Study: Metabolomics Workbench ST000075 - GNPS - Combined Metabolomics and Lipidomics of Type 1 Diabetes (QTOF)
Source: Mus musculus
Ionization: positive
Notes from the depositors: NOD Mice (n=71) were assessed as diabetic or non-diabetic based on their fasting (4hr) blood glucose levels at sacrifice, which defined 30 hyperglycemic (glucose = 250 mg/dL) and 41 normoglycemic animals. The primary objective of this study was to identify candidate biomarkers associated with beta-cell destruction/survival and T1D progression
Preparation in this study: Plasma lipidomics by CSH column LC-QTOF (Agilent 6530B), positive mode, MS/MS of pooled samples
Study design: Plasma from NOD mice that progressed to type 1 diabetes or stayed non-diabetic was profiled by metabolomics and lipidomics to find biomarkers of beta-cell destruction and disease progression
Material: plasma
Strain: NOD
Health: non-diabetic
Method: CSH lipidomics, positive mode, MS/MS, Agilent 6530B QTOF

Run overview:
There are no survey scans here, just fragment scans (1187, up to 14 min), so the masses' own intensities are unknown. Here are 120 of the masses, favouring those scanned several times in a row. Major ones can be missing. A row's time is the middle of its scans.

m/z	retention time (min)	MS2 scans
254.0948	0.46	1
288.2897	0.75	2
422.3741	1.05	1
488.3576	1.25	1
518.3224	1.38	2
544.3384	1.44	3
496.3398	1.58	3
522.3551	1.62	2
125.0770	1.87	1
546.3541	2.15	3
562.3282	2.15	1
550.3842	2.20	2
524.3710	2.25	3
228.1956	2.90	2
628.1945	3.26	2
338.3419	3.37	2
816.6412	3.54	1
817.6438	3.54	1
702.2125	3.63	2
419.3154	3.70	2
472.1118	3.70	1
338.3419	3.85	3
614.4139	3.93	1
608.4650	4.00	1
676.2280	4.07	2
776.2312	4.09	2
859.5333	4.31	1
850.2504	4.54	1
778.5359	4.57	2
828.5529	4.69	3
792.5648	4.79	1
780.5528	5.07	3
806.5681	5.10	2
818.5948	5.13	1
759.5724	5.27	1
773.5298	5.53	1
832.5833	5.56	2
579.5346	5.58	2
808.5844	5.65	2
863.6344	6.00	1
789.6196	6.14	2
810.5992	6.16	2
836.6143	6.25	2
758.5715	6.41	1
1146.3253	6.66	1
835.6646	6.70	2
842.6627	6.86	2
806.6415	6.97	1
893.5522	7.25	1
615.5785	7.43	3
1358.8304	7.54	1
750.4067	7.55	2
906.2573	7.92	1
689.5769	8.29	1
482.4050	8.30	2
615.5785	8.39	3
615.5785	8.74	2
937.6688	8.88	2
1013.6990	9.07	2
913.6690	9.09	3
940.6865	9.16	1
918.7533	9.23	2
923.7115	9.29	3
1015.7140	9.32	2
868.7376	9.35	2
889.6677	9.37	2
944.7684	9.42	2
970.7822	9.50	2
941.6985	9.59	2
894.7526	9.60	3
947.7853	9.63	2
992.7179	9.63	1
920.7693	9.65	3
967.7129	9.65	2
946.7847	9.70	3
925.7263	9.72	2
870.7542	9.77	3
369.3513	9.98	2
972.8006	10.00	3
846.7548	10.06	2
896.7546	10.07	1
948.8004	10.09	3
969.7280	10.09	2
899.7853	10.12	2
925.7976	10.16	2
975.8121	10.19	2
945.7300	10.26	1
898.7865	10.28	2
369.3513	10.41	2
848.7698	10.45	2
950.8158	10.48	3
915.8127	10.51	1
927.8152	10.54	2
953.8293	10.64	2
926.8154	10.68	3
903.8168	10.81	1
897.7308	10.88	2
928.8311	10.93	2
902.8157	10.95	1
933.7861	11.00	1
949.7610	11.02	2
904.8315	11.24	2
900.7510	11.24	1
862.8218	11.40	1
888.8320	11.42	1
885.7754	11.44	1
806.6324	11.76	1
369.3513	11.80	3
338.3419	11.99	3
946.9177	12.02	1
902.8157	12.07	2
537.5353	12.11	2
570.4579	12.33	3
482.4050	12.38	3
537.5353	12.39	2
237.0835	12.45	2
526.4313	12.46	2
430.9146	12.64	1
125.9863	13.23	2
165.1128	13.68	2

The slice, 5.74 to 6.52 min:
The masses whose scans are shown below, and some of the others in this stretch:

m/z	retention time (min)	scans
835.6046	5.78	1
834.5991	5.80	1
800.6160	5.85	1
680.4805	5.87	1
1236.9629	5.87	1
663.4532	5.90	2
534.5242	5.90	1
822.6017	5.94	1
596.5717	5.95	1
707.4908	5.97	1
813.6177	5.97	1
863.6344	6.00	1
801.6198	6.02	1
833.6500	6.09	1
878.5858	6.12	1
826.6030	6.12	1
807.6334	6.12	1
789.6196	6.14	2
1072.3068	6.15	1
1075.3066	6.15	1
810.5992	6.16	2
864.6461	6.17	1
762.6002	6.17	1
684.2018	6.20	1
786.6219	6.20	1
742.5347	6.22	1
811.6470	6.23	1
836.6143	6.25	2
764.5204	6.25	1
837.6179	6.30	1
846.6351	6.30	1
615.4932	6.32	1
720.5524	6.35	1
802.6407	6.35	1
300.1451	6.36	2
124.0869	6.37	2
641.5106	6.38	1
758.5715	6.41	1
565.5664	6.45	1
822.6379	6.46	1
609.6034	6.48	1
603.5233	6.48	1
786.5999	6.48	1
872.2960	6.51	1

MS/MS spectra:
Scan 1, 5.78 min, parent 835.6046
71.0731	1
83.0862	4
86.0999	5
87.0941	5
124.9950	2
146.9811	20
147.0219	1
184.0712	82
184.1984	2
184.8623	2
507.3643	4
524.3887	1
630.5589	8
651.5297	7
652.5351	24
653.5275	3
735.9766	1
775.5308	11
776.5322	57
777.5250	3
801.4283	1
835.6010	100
Best ion formula, uncertain: C46H86NNaO8P+. What was isolated is the M+1 isotope of that ion. Estimated probability 0.66.

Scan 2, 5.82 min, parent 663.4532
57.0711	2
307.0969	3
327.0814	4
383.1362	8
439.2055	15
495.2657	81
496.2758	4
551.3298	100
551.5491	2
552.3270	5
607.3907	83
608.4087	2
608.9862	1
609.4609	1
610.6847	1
C42H63O4P, seen as [M+H]+. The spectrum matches Tris(2,4-di-tert-butylphenyl)phosphate, CC(C)(C)c1cc(C(C)(C)C)ccc1OP(=O)(Oc1ccc(C(C)(C)C)cc1C(C)(C)C)Oc1ccc(C(C)(C)C)cc1C(C)(C)C (MSI level 2). Compound class: Organic acids and derivatives / Organic phosphoric acids and derivatives.
Annotated peaks:
- 607.3907 C38H56O4P+
- 551.3298 C34H48O4P+
- 495.2657 C30H40O4P+

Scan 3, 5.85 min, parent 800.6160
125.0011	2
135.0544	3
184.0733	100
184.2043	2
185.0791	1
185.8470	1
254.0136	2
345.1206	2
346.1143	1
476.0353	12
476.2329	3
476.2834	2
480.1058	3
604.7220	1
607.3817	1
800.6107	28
Ion formula C45H87NO8P+; adduct and structure open. Estimated probability 1.00. Class: Glycerophospholipids.
Annotated peaks:
- 800.6107 precursor
- 184.0733 C5H15NO4P+

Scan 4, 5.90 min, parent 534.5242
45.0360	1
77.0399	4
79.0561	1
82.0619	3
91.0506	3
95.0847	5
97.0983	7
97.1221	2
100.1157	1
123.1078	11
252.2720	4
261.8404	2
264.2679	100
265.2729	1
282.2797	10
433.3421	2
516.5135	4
[M+H-H2O]+ of Cer 18:1;O2/17:0, C35H69NO3 (rule-based lipid annotation).
Annotated peaks:
- 282.2797 C18H36NO+
- 264.2679 C18H34N+
- 95.0847 C7H11+

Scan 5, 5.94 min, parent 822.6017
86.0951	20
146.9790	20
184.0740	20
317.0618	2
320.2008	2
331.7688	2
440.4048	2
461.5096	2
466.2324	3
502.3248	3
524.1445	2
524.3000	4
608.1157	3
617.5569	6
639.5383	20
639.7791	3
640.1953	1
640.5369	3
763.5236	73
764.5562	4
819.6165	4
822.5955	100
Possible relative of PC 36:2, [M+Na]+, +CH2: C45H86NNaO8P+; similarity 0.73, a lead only.

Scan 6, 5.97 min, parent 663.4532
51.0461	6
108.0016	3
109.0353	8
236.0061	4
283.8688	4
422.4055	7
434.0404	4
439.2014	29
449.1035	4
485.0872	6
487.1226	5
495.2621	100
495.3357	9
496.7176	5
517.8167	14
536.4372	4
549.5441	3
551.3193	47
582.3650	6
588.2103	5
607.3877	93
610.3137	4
Ion formula C42H64O4P+; adduct and structure open. This scan alone may not settle the call.

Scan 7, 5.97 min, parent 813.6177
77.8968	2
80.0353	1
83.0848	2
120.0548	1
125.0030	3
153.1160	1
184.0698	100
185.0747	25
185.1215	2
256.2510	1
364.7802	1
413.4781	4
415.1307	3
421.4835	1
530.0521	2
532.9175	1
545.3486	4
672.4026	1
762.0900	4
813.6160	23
Best ion formula, uncertain: C46H87NO8P+. What was isolated is the M+1 isotope of that ion.

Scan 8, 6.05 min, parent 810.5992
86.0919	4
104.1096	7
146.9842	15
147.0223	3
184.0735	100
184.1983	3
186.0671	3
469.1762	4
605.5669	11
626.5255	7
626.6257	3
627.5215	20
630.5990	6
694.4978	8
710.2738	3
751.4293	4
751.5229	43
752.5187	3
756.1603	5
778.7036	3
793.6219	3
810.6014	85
Likely the lipid PC 38:4 (C46H84NO8P, [M+H]+). Estimated probability 0.82.
Annotated peaks:
- 810.6014 precursor
- 751.5229 C43H76O8P+
- 694.4978 C43H69NO4P+
- 605.5669 C43H73O+
- 184.0735 C5H15NO4P+
- 146.9842 C4H4O4P+

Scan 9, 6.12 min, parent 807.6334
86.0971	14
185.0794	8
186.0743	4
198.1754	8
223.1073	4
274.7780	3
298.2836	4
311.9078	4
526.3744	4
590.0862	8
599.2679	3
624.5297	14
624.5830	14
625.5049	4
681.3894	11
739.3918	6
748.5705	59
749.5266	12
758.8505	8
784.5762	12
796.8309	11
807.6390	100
Best ion formula, uncertain: C45H89N2NaO6P+.

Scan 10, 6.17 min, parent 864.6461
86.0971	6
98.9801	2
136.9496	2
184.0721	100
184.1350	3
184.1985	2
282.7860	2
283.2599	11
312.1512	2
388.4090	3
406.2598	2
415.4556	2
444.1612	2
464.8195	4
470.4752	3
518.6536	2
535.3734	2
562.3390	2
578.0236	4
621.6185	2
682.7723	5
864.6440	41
Level 3: PC 42:5 | C50H90NO8P | [M+H]+.
Annotated peaks:
- 864.6440 precursor
- 86.0971 C5H12N+

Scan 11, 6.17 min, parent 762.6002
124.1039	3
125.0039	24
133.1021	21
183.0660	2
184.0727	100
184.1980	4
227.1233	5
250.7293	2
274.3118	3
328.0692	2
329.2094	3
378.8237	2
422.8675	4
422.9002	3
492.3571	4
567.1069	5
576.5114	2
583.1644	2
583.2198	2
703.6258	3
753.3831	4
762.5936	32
Lipid: PC 34:0 (C42H84NO8P, [M+H]+). Sum composition; the individual chains are not resolved.
Annotated peaks:
- 762.5936 precursor
- 184.0727 C5H15NO4P+

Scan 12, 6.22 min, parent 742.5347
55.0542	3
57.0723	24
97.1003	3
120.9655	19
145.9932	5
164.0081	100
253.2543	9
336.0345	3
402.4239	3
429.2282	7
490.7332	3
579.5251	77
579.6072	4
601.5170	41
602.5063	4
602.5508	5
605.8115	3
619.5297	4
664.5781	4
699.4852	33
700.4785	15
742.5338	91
A weak lead: PE 34:0, C39H78NO8P, [M+Na]+. Estimated probability 0.55.
Annotated peaks:
- 742.5338 precursor
- 601.5170 C37H70NaO4+
- 164.0081 C2H8NNaO4P+

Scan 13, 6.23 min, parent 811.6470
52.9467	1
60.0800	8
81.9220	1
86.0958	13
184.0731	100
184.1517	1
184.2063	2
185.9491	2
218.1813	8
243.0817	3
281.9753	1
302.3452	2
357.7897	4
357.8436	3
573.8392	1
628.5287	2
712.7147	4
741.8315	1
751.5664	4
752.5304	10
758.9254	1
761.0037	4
Small ions: 86.0958 C5H12N+, 60.0800 C3H10N+.

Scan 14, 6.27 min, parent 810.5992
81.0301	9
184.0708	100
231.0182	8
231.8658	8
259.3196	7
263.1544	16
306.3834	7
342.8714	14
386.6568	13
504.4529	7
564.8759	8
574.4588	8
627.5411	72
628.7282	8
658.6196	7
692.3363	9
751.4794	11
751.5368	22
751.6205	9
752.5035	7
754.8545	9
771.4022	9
Best ion formula, uncertain: C46H85NO8P+.

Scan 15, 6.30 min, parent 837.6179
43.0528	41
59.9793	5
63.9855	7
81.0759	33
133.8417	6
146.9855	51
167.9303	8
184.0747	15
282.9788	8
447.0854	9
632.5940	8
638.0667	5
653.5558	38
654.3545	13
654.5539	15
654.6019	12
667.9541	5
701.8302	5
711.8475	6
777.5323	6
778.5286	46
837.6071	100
Best ion formula, uncertain: C46H88NNaO8P+. What was isolated is the M+1 isotope of that ion.

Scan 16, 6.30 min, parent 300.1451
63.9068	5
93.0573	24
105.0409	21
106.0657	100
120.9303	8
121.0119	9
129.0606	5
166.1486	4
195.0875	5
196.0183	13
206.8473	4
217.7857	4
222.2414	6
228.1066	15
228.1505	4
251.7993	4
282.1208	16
Small ions: 106.0657 C7H8N+.

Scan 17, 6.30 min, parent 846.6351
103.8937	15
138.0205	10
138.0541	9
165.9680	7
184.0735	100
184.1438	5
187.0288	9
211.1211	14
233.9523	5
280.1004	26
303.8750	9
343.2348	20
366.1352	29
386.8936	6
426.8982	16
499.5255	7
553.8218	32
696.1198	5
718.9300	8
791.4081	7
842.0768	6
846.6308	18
Best ion formula, uncertain: C48H90NNaO7P+. This ion alone may not settle the call. Estimated probability 0.67.
Annotated peaks:
- 846.6308 precursor
- 499.5255 C36H67+
- 138.0541 C7H8NO2+

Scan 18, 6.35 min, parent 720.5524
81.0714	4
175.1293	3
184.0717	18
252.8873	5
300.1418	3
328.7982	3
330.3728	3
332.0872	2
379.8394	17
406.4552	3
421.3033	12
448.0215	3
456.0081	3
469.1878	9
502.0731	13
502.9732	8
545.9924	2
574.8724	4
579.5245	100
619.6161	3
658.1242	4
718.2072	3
Ion formula C39H79NO8P+; adduct and structure open. Estimated probability 0.90.

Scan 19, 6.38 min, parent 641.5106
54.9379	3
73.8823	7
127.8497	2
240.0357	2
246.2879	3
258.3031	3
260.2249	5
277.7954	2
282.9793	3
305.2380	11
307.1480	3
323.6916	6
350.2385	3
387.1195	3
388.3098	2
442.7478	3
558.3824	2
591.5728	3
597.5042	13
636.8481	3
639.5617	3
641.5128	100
Best ion formula, uncertain: C39H70NaO5+. This ion alone may not settle the call.

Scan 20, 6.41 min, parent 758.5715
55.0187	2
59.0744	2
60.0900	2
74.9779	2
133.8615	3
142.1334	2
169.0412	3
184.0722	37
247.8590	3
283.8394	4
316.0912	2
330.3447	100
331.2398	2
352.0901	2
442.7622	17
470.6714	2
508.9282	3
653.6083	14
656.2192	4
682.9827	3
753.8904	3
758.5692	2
Best ion formula, uncertain: C42H81NO8P+. Much of the strong signal is not assigned to this ion.

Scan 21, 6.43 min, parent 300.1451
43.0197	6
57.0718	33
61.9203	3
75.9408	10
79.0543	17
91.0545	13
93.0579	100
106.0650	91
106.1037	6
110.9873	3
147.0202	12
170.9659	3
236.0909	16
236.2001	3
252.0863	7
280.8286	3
Small ions: 106.0650 C7H8N+, 91.0545 C7H7+, 79.0543 C6H7+.

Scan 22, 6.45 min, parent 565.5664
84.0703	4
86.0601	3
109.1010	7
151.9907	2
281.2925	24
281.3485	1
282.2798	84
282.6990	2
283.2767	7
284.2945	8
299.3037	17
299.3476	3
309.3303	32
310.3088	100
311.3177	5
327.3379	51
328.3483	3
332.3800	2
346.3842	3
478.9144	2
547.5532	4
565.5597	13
Tentatively N-[2-(hexadecanoylamino)ethyl]octadecanamide, CCCCCCCCCCCCCCCCCC(=O)NCCNC(=O)CCCCCCCCCCCCCCC or a related isomer (C36H72N2O2, [M+H]+). Estimated probability 0.52.
Candidates for C36H72N2O2 [M+H]+, with the chance of each:
- N-[2-(hexadecanoylamino)ethyl]octadecanamide, CCCCCCCCCCCCCCCCCC(=O)NCCNC(=O)CCCCCCCCCCCCCCC 42%
- other 58%
Annotated peaks:
- 565.5597 precursor
- 327.3379 C20H43N2O+
- 310.3088 C20H40NO+
- 299.3037 C18H39N2O+
- 284.2945 C18H38NO+
- 282.2798 C18H36NO+
- 109.1010 C8H13+

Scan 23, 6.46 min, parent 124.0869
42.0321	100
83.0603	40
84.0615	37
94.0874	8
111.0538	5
Ion formula C6H10N3+; adduct and structure open. This scan alone may not settle the call. Much of the strong signal is not assigned to this ion.

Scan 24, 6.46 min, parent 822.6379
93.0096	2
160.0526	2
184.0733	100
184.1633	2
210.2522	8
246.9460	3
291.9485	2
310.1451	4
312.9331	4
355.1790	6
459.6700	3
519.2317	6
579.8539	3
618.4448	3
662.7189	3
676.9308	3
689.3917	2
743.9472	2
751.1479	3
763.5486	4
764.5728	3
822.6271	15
Lipid: PC O-40:5 (C48H88NO7P, [M+H]+).
Annotated peaks:
- 822.6271 precursor
- 184.0733 C5H15NO4P+

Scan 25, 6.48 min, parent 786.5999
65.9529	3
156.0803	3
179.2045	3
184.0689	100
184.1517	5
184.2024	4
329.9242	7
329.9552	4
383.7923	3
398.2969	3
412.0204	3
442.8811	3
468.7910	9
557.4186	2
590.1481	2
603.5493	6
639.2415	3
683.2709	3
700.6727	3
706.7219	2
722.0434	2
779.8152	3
Best ion formula, uncertain: C44H85NO8P+.

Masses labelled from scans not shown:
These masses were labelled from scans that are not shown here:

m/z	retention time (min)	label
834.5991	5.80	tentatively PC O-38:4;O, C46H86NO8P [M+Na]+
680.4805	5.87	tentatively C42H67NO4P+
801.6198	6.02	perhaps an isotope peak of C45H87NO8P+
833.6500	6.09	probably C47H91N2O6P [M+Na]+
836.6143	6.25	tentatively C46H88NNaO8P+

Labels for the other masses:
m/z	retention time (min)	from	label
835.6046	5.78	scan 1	perhaps an isotope peak of C46H86NNaO8P+
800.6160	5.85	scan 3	C45H87NO8P+
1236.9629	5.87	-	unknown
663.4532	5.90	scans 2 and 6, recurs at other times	putatively Tris(2,4-di-tert-butylphenyl)phosphate, C42H63O4P [M+H]+, usually a lab contaminant (perhaps background, or a peak's tail)
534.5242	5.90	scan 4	Cer 18:1;O2/17:0, C35H69NO3 [M+H-H2O]+
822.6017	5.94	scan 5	unknown
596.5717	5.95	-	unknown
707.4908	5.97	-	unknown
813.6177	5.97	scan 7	perhaps an isotope peak of C46H87NO8P+
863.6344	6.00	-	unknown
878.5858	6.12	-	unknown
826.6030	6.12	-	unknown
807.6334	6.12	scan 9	tentatively C45H89N2NaO6P+
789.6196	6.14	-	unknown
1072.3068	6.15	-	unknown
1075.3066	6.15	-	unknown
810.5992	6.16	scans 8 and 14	likely PC 38:4, C46H84NO8P [M+H]+
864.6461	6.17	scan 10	PC 42:5, C50H90NO8P [M+H]+
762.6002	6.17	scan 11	PC 34:0, C42H84NO8P [M+H]+
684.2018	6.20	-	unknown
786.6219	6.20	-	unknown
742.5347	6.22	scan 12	tentatively PE 34:0, C39H78NO8P [M+Na]+
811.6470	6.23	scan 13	unknown
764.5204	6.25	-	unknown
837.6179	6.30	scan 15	perhaps an isotope peak of C46H88NNaO8P+
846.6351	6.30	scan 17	tentatively C48H90NNaO7P+
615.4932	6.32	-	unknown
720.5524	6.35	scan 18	C39H79NO8P+
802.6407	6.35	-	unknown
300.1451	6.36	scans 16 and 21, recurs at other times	unknown (perhaps background, or a peak's tail)
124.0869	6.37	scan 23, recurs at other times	probably C6H10N3+ (the spectrum may be mixed) (perhaps background, or a peak's tail)
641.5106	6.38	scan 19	tentatively C39H70NaO5+
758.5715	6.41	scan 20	tentatively C42H81NO8P+ (the spectrum may be mixed)
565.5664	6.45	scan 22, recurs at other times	tentatively N-[2-(hexadecanoylamino)ethyl]octadecanamide or an isomer, C36H72N2O2 [M+H]+, usually a lab contaminant (perhaps background, or a peak's tail)
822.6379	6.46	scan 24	PC O-40:5, C48H88NO7P [M+H]+
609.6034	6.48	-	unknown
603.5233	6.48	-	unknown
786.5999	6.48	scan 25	tentatively C44H85NO8P+
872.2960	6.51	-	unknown